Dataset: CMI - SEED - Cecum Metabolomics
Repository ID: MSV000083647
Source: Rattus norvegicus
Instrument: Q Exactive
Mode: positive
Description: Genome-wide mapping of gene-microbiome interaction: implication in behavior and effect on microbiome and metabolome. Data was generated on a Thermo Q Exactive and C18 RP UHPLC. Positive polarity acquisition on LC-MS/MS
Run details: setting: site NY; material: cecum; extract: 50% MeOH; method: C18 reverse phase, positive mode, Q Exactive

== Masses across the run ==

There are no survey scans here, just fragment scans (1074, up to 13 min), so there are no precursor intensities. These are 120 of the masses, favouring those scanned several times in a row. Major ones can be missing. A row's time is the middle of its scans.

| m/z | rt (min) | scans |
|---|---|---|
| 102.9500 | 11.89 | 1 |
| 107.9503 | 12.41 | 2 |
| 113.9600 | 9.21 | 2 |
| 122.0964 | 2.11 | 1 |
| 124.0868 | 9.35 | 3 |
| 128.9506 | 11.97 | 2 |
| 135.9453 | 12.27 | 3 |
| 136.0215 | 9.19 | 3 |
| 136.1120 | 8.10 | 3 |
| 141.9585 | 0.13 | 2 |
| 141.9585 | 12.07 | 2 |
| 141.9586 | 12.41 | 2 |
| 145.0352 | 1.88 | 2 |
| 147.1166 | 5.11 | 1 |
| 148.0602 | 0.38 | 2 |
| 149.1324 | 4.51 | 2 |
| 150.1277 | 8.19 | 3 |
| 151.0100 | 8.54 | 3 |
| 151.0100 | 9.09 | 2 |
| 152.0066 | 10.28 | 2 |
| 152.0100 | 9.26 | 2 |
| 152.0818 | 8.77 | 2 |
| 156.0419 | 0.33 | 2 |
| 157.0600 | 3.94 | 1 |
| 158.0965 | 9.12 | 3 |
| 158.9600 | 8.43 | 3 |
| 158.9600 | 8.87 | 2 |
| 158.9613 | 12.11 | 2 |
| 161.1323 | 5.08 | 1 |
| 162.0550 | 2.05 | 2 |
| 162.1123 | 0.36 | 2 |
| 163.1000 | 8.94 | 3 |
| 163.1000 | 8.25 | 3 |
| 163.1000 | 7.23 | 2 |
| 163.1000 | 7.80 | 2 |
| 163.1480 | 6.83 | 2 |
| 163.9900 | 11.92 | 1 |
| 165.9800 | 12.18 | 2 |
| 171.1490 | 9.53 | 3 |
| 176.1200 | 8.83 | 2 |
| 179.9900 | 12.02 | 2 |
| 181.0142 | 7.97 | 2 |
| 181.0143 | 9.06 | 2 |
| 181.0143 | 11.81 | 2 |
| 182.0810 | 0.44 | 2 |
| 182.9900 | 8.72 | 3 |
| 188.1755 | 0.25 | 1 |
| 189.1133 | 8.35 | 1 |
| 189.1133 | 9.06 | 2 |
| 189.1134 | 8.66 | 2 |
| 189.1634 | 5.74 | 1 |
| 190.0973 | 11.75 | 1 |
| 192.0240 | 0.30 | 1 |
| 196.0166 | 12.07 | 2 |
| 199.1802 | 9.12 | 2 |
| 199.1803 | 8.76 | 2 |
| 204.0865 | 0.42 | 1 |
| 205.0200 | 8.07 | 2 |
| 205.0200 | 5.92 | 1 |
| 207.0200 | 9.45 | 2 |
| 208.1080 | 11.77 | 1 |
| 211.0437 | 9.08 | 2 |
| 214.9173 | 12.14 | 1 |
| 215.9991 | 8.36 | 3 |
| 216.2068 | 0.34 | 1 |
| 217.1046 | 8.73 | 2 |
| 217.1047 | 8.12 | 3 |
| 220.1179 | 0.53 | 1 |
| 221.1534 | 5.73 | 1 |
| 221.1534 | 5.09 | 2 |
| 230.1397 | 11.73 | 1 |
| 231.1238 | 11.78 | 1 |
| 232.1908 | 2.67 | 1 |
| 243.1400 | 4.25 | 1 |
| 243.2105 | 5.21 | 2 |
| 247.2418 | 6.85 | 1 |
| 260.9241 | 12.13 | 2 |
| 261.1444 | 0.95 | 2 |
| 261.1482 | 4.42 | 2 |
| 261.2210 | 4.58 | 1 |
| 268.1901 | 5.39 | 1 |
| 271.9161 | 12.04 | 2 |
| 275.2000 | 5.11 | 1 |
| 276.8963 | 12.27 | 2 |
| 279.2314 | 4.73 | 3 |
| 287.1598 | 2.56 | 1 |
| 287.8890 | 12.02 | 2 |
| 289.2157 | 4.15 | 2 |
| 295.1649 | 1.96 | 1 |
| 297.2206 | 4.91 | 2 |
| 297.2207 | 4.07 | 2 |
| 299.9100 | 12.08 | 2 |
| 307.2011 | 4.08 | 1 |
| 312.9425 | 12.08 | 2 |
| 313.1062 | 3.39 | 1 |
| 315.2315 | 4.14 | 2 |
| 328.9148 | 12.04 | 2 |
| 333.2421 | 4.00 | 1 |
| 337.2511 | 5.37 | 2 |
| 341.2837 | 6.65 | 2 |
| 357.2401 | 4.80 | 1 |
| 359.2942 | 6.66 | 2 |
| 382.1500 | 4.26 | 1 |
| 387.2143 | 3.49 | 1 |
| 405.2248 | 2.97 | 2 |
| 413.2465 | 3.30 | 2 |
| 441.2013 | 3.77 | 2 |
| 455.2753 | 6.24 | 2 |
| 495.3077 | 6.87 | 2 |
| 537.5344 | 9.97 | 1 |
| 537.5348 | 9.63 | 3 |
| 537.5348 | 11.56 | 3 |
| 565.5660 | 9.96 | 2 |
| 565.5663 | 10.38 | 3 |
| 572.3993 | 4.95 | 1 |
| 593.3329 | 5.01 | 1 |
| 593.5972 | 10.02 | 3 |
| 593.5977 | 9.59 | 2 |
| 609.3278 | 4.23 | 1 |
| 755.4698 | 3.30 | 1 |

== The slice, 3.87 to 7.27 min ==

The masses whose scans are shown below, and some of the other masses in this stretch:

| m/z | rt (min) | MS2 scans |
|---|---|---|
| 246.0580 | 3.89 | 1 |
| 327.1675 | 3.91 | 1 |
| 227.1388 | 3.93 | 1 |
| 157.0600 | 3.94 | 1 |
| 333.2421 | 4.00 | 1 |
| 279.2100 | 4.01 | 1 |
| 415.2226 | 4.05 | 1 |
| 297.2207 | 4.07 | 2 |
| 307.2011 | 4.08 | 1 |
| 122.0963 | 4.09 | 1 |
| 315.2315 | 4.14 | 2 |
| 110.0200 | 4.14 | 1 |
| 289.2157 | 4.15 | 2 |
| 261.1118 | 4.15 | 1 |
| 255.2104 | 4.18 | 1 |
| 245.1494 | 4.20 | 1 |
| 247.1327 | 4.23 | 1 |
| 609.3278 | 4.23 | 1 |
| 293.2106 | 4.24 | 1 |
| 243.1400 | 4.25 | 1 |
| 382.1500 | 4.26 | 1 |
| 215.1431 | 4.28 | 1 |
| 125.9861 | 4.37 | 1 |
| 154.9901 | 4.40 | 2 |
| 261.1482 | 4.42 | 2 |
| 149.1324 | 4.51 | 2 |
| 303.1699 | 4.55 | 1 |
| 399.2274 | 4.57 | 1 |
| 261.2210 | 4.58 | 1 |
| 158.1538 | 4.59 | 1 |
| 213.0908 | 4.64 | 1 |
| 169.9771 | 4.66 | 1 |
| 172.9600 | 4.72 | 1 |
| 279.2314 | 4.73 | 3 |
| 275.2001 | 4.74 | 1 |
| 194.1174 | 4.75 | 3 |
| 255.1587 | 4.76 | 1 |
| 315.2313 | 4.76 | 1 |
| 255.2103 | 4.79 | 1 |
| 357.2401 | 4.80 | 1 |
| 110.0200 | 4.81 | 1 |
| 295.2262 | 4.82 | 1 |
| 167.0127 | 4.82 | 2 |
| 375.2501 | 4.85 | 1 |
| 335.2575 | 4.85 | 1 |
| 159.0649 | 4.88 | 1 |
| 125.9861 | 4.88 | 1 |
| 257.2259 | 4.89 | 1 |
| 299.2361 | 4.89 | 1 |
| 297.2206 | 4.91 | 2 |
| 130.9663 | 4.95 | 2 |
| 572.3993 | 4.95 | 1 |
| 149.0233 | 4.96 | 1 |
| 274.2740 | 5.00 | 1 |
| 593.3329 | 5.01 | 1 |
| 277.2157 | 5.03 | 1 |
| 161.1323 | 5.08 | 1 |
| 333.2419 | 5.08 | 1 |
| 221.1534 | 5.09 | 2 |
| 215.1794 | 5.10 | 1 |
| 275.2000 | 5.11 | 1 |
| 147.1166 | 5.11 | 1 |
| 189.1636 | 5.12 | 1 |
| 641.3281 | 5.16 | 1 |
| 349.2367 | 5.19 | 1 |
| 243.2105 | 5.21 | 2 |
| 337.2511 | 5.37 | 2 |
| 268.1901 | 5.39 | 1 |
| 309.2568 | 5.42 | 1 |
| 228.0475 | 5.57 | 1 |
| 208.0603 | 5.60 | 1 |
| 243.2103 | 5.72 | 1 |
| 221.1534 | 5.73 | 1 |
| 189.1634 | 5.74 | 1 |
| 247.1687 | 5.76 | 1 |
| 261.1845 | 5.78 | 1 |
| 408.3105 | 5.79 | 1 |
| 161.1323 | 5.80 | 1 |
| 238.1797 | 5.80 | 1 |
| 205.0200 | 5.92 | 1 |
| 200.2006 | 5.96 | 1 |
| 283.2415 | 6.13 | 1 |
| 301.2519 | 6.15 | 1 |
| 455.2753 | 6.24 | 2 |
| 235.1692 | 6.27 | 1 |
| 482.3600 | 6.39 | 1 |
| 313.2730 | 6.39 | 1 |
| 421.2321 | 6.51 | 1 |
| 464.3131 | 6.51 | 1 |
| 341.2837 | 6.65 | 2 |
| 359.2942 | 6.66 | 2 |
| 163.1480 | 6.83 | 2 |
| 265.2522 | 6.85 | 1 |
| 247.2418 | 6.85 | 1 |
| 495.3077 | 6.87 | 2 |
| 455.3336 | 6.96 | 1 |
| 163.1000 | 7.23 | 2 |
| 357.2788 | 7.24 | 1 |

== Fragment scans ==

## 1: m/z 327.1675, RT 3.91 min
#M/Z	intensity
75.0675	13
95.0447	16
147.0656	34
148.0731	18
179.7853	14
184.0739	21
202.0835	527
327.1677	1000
Best ion formula, uncertain: C17H24N2NaO3+. (p = 0.69).
Peak assignments:
327.1677 C17H24N2NaO3+ (precursor)
202.0835 C10H13NNaO2+

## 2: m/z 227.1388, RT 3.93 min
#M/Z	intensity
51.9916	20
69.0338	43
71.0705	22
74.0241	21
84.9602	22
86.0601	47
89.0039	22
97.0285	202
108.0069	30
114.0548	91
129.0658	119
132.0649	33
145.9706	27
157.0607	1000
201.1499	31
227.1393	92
[M+H]+ of C11H18N2O3, probably pentobarbital, CCCC(C)C1(CC)C(=O)NC(=O)NC1=O. (p = 0.73).
Peak assignments:
227.1393 C11H19N2O3+ (precursor)
157.0607 C6H9N2O3+
129.0658 C5H9N2O2+
114.0548 C5H8NO2+
97.0285 C5H5O2+
86.0601 C4H8NO+
69.0338 C4H5O+
Candidates for C11H18N2O3 [M+H]+, with the chance of each:
pentobarbital, CCCC(C)C1(CC)C(=O)NC(=O)NC1=O 0.73
something else 0.27

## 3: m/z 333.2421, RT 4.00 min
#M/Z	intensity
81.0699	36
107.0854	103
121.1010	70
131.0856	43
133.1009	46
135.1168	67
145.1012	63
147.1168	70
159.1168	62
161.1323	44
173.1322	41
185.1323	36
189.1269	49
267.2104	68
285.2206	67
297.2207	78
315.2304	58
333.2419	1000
[M+H]+ of C21H32O3; a weak lead is Alfaxalone, CC(=O)C1CCC2C3CCC4CC(O)CCC4(C)C3C(=O)CC12C or something close to it. (p = 0.63).
Peak assignments:
333.2419 C21H33O3+ (precursor)
297.2207 C21H29O+
285.2206 C20H29O+
267.2104 C20H27+
189.1269 C13H17O+
185.1323 C14H17+
173.1322 C13H17+
161.1323 C12H17+
159.1168 C12H15+
147.1168 C11H15+
145.1012 C11H13+
135.1168 C10H15+
133.1009 C10H13+
131.0856 C10H11+
121.1010 C9H13+
107.0854 C8H11+
81.0699 C6H9+
Candidates for C21H32O3 [M+H]+, with the chance of each:
Alfaxalone, CC(=O)C1CCC2C3CCC4CC(O)CCC4(C)C3C(=O)CC12C 0.47
CC(=O)C1CCC2C3CCC4CC(O)CCC4(C)C3C3OC3C12C 0.06
something else 0.47

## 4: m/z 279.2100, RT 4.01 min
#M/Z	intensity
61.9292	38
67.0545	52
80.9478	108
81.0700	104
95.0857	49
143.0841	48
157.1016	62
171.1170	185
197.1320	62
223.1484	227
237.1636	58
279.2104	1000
Best ion formula, uncertain: C21H27+. This ion alone may not settle the call. (p = 0.62).
Peak assignments:
279.2104 C21H27+ (precursor)
237.1636 C18H21+
223.1484 C17H19+
197.1320 C15H17+
171.1170 C13H15+
157.1016 C12H13+
95.0857 C7H11+
81.0700 C6H9+
67.0545 C5H7+

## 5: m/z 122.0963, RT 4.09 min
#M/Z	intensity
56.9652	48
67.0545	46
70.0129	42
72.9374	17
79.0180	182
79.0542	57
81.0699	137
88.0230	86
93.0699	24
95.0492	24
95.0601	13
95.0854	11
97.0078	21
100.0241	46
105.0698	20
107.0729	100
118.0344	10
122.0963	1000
Composition C8H12N+; not identified further.

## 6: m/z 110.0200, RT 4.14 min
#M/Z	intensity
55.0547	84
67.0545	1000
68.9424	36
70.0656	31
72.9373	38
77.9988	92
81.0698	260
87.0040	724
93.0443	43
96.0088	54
No annotation.

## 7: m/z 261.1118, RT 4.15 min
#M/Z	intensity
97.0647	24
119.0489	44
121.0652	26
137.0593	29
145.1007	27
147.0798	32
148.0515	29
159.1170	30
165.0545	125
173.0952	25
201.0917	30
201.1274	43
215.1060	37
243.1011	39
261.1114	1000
Composition C15H17O4+; not identified further. (p = 0.99).
Peak assignments:
261.1114 C15H17O4+ (precursor)
243.1011 C15H15O3+
215.1060 C14H15O2+
201.0917 C13H13O2+
173.0952 C12H13O+
165.0545 C9H9O3+
159.1170 C12H15+
148.0515 C9H8O2+•
147.0798 C10H11O+
145.1007 C11H13+
137.0593 C8H9O2+
121.0652 C8H9O+
119.0489 C8H7O+
97.0647 C6H9O+

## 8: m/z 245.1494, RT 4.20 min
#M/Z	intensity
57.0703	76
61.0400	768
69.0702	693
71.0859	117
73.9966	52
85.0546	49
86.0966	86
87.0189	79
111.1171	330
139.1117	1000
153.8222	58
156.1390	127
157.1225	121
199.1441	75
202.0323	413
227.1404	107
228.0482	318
Tentatively 2-(carbamoylcarbamoyl)-2-ethyl-3-methylhexanoic acid, CCCC(C)C(CC)(C(=O)O)C(=O)NC(N)=O (C11H20N2O4, [M+H]+). (p = 0.64). Likely class: Carboxylic acids and derivatives.
Peak assignments:
199.1441 C10H19N2O2+
157.1225 C9H17O2+
156.1390 C9H18NO+
139.1117 C9H15O+
111.1171 C8H15+
87.0189 C2H3N2O2+
86.0966 C5H12N+
71.0859 C5H11+
69.0702 C5H9+
57.0703 C4H9+
Candidates for C11H20N2O4 [M+H]+, with the chance of each:
2-(carbamoylcarbamoyl)-2-ethyl-3-methylhexanoic acid, CCCC(C)C(CC)(C(=O)O)C(=O)NC(N)=O 0.64
something else 0.36

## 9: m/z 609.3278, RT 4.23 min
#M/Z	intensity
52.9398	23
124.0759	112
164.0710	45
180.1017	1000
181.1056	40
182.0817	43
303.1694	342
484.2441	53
Ion C33H45N4O7+, likely [M+H]+ of C33H44N4O7; structure open. (p = 0.87). Likely class: Tetrapyrroles and derivatives.
Peak assignments:
484.2441 C26H34N3O6+
303.1694 C17H23N2O3+
182.0817 C9H12NO3+
180.1017 C10H14NO2+
164.0710 C9H10NO2+
124.0759 C7H10NO+

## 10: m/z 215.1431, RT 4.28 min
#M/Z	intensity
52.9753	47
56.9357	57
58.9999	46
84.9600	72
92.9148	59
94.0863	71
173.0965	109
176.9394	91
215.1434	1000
Best ion formula, uncertain: C15H19O+. A better scan would help confirm this.

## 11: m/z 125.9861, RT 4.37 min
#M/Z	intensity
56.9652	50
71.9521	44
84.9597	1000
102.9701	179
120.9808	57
Likely calcium adduct ion: CaC3H4NO2+. (p = 0.65)

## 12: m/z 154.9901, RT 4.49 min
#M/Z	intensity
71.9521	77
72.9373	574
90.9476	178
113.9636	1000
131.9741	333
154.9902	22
Likely inorganic or metal-containing ion. (p = 0.80)

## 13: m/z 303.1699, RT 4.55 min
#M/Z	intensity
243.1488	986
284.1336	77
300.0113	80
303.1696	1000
Ion C17H23N2O3+, likely [M+H]+ of C17H22N2O3; structure open. (p = 0.87).
Peak assignments:
303.1696 C17H23N2O3+ (precursor)
243.1488 C15H19N2O+
Candidates for C17H22N2O3 [M+H]+, with the chance of each:
13-O-Acetylbaptifoline, CC(=O)OC1CCN2CC3CC(Cn4c3cccc4=O)C2C1 0.12
something else 0.88

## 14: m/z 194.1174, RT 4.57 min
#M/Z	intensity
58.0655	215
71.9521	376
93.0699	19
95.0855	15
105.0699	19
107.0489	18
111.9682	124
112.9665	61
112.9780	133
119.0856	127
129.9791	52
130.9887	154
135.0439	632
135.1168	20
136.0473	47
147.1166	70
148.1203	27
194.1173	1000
Ion C11H16NO2+, likely [M]+ of C11H16NO2; structure open. (p = 0.80).
Peak assignments:
194.1173 C11H16NO2+ (precursor)
135.0439 C8H7O2+
119.0856 C9H11+
58.0655 C3H8N+
Candidates for C11H16NO2 [M]+, with the chance of each:
(4-carboxyphenyl)methyl-trimethylazanium, C[N+](C)(C)Cc1ccc(C(=O)O)cc1 0.48
(3-carboxyphenyl)methyl-trimethylazanium, C[N+](C)(C)Cc1cccc(C(=O)O)c1 0.03
something else 0.49

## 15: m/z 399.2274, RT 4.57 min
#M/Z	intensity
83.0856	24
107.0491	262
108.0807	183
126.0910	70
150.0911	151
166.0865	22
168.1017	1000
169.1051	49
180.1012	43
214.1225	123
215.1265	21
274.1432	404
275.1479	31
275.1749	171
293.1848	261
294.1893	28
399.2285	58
Ion C23H31N2O4+, likely [M+H]+ of C23H30N2O4; structure open. (p = 0.85).
Peak assignments:
399.2285 C23H31N2O4+ (precursor)
293.1848 C16H25N2O3+
275.1749 C16H23N2O2+
274.1432 C16H20NO3+
214.1225 C14H16NO+
180.1012 C10H14NO2+
168.1017 C9H14NO2+
150.0911 C9H12NO+
126.0910 C7H12NO+
108.0807 C7H10N+
107.0491 C7H7O+

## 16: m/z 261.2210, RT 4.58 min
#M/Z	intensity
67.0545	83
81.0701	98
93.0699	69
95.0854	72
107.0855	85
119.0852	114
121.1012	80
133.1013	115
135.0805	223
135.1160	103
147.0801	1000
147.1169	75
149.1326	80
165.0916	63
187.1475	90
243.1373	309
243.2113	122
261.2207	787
Tentatively the lipid FA 18:3 (C18H30O2, [M+H-H2O]+). (p = 0.56).
Peak assignments:
261.2207 C18H29O+ (precursor)
243.2113 C18H27+
187.1475 C14H19+
149.1326 C11H17+
147.1169 C11H15+
147.0801 C10H11O+
135.1160 C10H15+
135.0805 C9H11O+
133.1013 C10H13+
121.1012 C9H13+
119.0852 C9H11+
107.0855 C8H11+
95.0854 C7H11+
93.0699 C7H9+
81.0701 C6H9+
67.0545 C5H7+

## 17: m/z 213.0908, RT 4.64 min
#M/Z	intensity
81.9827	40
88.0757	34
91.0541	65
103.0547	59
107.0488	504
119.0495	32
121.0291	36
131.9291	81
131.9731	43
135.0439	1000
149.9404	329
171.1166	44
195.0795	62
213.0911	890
Composition C14H13O2+; not identified further. (p = 0.91).
Peak assignments:
213.0911 C14H13O2+ (precursor)
195.0795 C14H11O+
135.0439 C8H7O2+
107.0488 C7H7O+
103.0547 C8H7+
91.0541 C7H7+

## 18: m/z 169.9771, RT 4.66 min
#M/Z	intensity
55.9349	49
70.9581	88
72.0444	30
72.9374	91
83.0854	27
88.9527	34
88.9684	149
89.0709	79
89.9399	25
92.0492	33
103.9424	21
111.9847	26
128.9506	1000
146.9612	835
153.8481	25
Likely inorganic or metal-containing ion. (p = 0.80)

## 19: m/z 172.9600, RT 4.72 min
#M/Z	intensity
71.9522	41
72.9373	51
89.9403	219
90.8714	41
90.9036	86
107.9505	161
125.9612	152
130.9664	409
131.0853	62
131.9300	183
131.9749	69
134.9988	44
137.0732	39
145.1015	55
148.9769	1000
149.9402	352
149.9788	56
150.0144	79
Likely inorganic or metal-containing ion. (p = 0.80)

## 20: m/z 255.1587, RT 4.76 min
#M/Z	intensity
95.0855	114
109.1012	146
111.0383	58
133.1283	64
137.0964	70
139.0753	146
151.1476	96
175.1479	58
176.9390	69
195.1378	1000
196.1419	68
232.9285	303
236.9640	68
Ion C14H23O4+, likely [M+H]+ of C14H22O4; structure open. (p = 0.86).
Peak assignments:
195.1378 C12H19O2+
175.1479 C13H19+
151.1476 C11H19+
139.0753 C8H11O2+
137.0964 C9H13O+
109.1012 C8H13+
95.0855 C7H11+

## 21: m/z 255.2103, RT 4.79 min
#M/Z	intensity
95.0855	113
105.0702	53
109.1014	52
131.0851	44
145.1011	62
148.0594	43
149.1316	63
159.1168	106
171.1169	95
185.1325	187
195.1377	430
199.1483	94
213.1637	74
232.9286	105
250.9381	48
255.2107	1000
Composition C19H27+; not identified further. (p = 0.96).
Peak assignments:
255.2107 C19H27+ (precursor)
213.1637 C16H21+
199.1483 C15H19+
185.1325 C14H17+
171.1169 C13H15+
159.1168 C12H15+
149.1316 C11H17+
145.1011 C11H13+
131.0851 C10H11+
109.1014 C8H13+
105.0702 C8H9+
95.0855 C7H11+

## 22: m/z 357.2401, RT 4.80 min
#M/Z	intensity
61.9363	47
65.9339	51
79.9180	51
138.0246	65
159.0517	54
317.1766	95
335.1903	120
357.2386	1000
Best ion formula, uncertain: C21H34NaO3+. A better scan would help confirm this.

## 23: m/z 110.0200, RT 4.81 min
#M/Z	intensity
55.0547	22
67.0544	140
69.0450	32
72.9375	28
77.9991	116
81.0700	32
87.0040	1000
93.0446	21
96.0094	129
Likely inorganic or metal-containing ion. A better scan would help confirm this. (p = 0.90)

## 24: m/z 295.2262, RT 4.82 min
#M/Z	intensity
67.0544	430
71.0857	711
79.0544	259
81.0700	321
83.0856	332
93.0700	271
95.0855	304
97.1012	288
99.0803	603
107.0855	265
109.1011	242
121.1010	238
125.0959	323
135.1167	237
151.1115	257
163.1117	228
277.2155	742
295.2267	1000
Composition C18H31O3+; not identified further. (p = 1.00).
Peak assignments:
295.2267 C18H31O3+ (precursor)
277.2155 C18H29O2+
163.1117 C11H15O+
151.1115 C10H15O+
135.1167 C10H15+
125.0959 C8H13O+
121.1010 C9H13+
109.1011 C8H13+
107.0855 C8H11+
99.0803 C6H11O+
97.1012 C7H13+
95.0855 C7H11+
93.0700 C7H9+
83.0856 C6H11+
81.0700 C6H9+
79.0544 C6H7+
71.0857 C5H11+
67.0544 C5H7+

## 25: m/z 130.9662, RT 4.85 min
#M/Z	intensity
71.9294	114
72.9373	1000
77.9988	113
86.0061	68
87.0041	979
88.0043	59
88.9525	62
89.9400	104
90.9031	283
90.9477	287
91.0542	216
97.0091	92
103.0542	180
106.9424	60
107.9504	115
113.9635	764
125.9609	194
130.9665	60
Likely inorganic or metal-containing ion. (p = 0.80)

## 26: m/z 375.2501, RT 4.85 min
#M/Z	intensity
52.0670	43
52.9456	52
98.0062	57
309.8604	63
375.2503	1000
Best ion formula, uncertain: C21H36NaO4+. This ion alone may not settle the call.

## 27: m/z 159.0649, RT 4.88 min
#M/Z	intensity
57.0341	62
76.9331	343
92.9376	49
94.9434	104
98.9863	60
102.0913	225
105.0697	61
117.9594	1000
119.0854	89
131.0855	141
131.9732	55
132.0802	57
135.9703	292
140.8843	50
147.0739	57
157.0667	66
Likely inorganic or metal-containing ion. A better scan would help confirm this. (p = 0.78)

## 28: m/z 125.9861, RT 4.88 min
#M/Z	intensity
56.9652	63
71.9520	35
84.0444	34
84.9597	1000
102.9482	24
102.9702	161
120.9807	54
Likely calcium adduct ion: CaC3H4NO2+. (p = 0.65)

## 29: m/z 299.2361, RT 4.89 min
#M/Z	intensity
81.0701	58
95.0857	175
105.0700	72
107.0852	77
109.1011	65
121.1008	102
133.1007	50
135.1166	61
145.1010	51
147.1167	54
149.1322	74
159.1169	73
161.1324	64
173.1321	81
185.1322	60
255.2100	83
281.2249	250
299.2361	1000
Composition C21H31O+; not identified further. (p = 1.00).
Peak assignments:
299.2361 C21H31O+ (precursor)
255.2100 C19H27+
185.1322 C14H17+
173.1321 C13H17+
161.1324 C12H17+
159.1169 C12H15+
149.1322 C11H17+
147.1167 C11H15+
145.1010 C11H13+
135.1166 C10H15+
133.1007 C10H13+
121.1008 C9H13+
109.1011 C8H13+
107.0852 C8H11+
105.0700 C8H9+
95.0857 C7H11+
81.0701 C6H9+
Candidates for C21H32O2 [M+H-H2O]+, with the chance of each:
5beta-pregnan-3,20-dione, CC(=O)C1CCC2C3CCC4CC(=O)CCC4(C)C3CCC12C 0.21
CC(=O)C1CCC2C3CC=C4CCCCC4(C)C3C(O)CC12C 0.07
CC(=O)C1CCC2C3CCC4CC=CCC4(C)C3CC(O)C12C (in silico) 0.03
something else 0.69

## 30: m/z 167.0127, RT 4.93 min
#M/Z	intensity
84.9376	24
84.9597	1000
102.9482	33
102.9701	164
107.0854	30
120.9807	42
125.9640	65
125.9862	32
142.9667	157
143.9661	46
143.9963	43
Likely inorganic or metal-containing ion. (p = 0.80)

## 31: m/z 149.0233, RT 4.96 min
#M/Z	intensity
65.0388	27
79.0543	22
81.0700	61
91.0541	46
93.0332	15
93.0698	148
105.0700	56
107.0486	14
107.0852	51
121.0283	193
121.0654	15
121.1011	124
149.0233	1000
Composition C8H5O3+; not identified further.

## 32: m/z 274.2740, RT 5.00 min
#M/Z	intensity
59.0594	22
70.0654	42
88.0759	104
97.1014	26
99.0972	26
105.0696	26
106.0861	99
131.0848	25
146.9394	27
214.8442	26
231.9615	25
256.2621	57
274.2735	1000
Ion C16H36NO2+, likely [M+H]+ of C16H35NO2; structure open. (p = 0.85).
Peak assignments:
274.2735 C16H36NO2+ (precursor)
106.0861 C4H12NO2+
97.1014 C7H13+
88.0759 C4H10NO+
70.0654 C4H8N+
Candidates, with the chance of each:
Lauryldiethanolamine, CCCCCCCCCCCCN(CCO)CCO as [M+H]+ 0.23
Palmitic acid, CCCCCCCCCCCCCCCC(=O)O as [M+NH4]+ 0.15
something else 0.62

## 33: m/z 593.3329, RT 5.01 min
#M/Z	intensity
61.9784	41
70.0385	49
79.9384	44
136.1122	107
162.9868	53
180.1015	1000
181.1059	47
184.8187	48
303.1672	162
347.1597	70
Tentatively Urobilinogen, CCC1=C(C)C(Cc2[nH]c(Cc3[nH]c(CC4NC(=O)C(C)=C4CC)c(C)c3CCC(=O)O)c(CCC(=O)O)c2C)NC1=O (C33H44N4O6, [M+H]+). (p = 0.57). Likely class: Tetrapyrroles and derivatives.
Peak assignments:
347.1597 C18H23N2O5+
180.1015 C10H14NO2+
136.1122 C9H14N+
Candidates for C33H44N4O6 [M+H]+, with the chance of each:
Urobilinogen, CCC1=C(C)C(Cc2[nH]c(Cc3[nH]c(CC4NC(=O)C(C)=C4CC)c(C)c3CCC(=O)O)c(CCC(=O)O)c2C)NC1=O 0.57
CCC1=C(C)C(Cc2[nH]c(Cc3[nH]c(CC4NC(=O)C(CC)=C4C)c(C)c3CCC(=O)O)c(CCC(=O)O)c2C)NC1=O 0.08
something else 0.35

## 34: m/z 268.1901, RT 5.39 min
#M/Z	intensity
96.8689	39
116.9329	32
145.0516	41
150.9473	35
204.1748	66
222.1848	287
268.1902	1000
Composition C15H26NO3+; not identified further. (p = 0.93).
Peak assignments:
268.1902 C15H26NO3+ (precursor)
222.1848 C14H24NO+
204.1748 C14H22N+
Candidates for C15H25NO3 [M+H]+, with the chance of each:
CC1(C(=O)O)CCC(C(=O)N2CCCCC2)C1(C)C 0.11
something else 0.89

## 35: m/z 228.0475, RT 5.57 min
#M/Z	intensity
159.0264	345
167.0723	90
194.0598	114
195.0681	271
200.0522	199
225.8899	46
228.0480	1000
Composition C13H10NOS+; not identified further. (p = 1.00).
Peak assignments:
228.0480 C13H10NOS+ (precursor)
200.0522 C12H10NS+
195.0681 C13H9NO+•
194.0598 C13H8NO+
167.0723 C12H9N+•
159.0264 C10H7S+

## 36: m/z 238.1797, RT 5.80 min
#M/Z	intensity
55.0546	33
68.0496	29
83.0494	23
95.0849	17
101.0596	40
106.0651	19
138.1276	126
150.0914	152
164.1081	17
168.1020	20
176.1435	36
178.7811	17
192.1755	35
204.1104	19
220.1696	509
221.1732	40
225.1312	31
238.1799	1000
Ion C14H24NO2+, likely [M+H]+ of C14H23NO2; structure open. (p = 0.97).
Peak assignments:
238.1799 C14H24NO2+ (precursor)
220.1696 C14H22NO+
176.1435 C12H18N+
150.0914 C9H12NO+
138.1276 C9H16N+
101.0596 C5H9O2+
83.0494 C5H7O+
68.0496 C4H6N+
55.0546 C4H7+

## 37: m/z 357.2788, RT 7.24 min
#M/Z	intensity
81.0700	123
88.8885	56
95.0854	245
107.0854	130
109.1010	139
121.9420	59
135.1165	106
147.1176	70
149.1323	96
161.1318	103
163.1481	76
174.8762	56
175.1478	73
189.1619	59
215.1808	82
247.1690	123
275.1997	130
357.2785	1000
Composition C24H37O2+; not identified further. (p = 0.99). Likely class: Steroids and steroid derivatives.
Peak assignments:
357.2785 C24H37O2+ (precursor)
275.1997 C18H27O2+
247.1690 C16H23O2+
175.1478 C13H19+
163.1481 C12H19+
161.1318 C12H17+
149.1323 C11H17+
147.1176 C11H15+
135.1165 C10H15+
109.1010 C8H13+
107.0854 C8H11+
95.0854 C7H11+
81.0700 C6H9+

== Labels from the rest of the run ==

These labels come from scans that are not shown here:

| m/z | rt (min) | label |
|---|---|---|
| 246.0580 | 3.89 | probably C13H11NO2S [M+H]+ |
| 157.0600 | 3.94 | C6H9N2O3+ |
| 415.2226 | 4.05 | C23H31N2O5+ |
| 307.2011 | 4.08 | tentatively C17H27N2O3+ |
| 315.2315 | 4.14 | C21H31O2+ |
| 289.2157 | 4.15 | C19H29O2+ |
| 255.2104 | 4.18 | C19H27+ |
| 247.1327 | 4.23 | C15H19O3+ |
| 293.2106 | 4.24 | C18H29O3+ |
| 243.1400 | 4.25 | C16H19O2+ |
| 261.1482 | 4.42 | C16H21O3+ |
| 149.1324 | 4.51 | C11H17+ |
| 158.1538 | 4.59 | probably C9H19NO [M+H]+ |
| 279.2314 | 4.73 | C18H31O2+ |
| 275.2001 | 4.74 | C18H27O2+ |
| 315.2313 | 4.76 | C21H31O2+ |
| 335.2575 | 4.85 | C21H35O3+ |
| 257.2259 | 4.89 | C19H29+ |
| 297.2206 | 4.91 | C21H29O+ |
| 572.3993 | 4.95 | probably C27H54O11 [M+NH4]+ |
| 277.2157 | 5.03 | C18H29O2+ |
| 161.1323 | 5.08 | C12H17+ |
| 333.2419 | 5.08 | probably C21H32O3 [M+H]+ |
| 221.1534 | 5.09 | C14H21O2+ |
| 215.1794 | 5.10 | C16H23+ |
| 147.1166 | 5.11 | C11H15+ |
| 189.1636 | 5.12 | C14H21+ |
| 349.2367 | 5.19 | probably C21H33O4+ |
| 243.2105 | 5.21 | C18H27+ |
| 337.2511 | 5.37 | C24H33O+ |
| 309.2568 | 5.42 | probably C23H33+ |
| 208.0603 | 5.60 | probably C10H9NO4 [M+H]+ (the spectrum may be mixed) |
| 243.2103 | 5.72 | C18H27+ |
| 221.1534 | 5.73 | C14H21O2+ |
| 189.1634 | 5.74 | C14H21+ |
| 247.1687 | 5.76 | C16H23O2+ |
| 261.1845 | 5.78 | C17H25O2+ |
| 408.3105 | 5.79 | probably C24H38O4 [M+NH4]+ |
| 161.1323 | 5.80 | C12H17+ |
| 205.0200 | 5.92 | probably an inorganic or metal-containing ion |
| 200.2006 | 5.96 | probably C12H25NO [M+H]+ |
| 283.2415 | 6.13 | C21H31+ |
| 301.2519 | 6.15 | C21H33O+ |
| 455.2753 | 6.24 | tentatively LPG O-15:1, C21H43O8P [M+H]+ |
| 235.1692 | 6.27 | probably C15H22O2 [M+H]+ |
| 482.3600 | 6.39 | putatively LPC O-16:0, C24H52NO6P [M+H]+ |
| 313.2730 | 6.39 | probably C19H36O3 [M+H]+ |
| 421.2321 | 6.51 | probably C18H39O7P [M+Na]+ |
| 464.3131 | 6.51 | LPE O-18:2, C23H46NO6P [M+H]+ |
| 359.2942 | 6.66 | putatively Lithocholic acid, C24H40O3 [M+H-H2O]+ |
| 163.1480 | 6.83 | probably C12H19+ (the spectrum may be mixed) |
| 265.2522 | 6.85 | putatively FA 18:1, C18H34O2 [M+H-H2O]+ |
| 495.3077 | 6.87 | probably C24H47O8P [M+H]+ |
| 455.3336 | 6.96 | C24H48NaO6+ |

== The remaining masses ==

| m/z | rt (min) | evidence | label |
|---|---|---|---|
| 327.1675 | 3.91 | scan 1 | tentatively C17H24N2NaO3+ |
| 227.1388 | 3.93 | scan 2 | likely pentobarbital, C11H18N2O3 [M+H]+ |
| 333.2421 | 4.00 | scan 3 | tentatively Alfaxalone or an isomer, C21H32O3 [M+H]+ |
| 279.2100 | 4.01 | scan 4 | tentatively C21H27+ |
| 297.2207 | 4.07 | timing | probably [M+H-2H2O]+ of the molecule that gives 333.2421 (tentatively Alfaxalone or an isomer) |
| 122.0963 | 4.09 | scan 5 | probably C8H12N+ |
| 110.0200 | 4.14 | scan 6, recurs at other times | unassigned (perhaps background, or a peak's tail) |
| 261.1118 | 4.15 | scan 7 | C15H17O4+ |
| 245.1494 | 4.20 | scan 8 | tentatively 2-(carbamoylcarbamoyl)-2-ethyl-3-methylhexanoic acid, C11H20N2O4 [M+H]+ |
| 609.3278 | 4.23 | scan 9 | probably C33H44N4O7 [M+H]+ |
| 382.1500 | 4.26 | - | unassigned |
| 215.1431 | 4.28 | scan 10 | tentatively C15H19O+ |
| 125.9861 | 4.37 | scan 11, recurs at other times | probably a calcium adduct ion (perhaps background, or a peak's tail) |
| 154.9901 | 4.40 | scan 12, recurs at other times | probably an inorganic or metal-containing ion (perhaps background, or a peak's tail) |
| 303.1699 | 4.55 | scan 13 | probably C17H22N2O3 [M+H]+ |
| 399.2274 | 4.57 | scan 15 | probably C23H30N2O4 [M+H]+ |
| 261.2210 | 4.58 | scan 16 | tentatively FA 18:3, C18H30O2 [M+H-H2O]+ |
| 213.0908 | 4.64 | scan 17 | C14H13O2+ |
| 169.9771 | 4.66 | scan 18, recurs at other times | probably an inorganic or metal-containing ion (perhaps background, or a peak's tail) |
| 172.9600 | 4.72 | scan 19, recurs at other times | probably an inorganic or metal-containing ion (perhaps background, or a peak's tail) |
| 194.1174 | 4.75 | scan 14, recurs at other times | probably C11H16NO2 [M]+ (perhaps background, or a peak's tail) |
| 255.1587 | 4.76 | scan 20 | probably C14H22O4 [M+H]+ |
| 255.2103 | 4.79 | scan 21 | C19H27+ |
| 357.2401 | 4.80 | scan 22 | tentatively C21H34NaO3+ |
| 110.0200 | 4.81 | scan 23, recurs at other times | probably an inorganic or metal-containing ion (perhaps background, or a peak's tail) |
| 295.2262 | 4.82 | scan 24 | C18H31O3+ |
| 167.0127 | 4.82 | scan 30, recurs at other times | probably an inorganic or metal-containing ion (perhaps background, or a peak's tail) |
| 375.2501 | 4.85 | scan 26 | tentatively C21H36NaO4+ |
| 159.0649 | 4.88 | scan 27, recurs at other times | probably an inorganic or metal-containing ion (perhaps background, or a peak's tail) |
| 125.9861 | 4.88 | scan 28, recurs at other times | probably a calcium adduct ion (perhaps background, or a peak's tail) |
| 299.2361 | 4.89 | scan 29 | C21H31O+ |
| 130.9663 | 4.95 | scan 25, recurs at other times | probably an inorganic or metal-containing ion (perhaps background, or a peak's tail) |
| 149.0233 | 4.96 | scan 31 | probably C8H5O3+ |
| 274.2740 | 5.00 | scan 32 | probably C16H35NO2 [M+H]+ |
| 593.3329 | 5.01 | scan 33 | tentatively Urobilinogen, C33H44N4O6 [M+H]+ |
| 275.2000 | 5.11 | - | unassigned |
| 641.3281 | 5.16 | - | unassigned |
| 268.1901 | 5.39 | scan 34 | C15H26NO3+ |
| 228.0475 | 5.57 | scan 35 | C13H10NOS+ |
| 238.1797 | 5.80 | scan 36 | probably C14H23NO2 [M+H]+ |
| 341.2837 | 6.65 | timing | probably [M+H-2H2O]+ of the molecule that gives 359.2942 (putatively Lithocholic acid) |
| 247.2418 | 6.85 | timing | probably [M+H-2H2O]+ of the molecule that gives 265.2522 (putatively FA 18:1) |
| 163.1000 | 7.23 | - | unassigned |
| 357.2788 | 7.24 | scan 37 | C24H37O2+ |

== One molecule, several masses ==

- At 4.00 min, 2 masses probably come from one molecule, tentatively Alfaxalone or an isomer (C21H32O3): 333.2421 [M+H]+ and 297.2207 [M+H-2H2O]+.
- At 6.66 min, 2 masses probably come from one molecule, putatively Lithocholic acid (C24H40O3): 359.2942 [M+H-H2O]+ and 341.2837 [M+H-2H2O]+.
- At 6.85 min, 2 masses probably come from one molecule, putatively FA 18:1 (C18H34O2): 265.2522 [M+H-H2O]+ and 247.2418 [M+H-2H2O]+.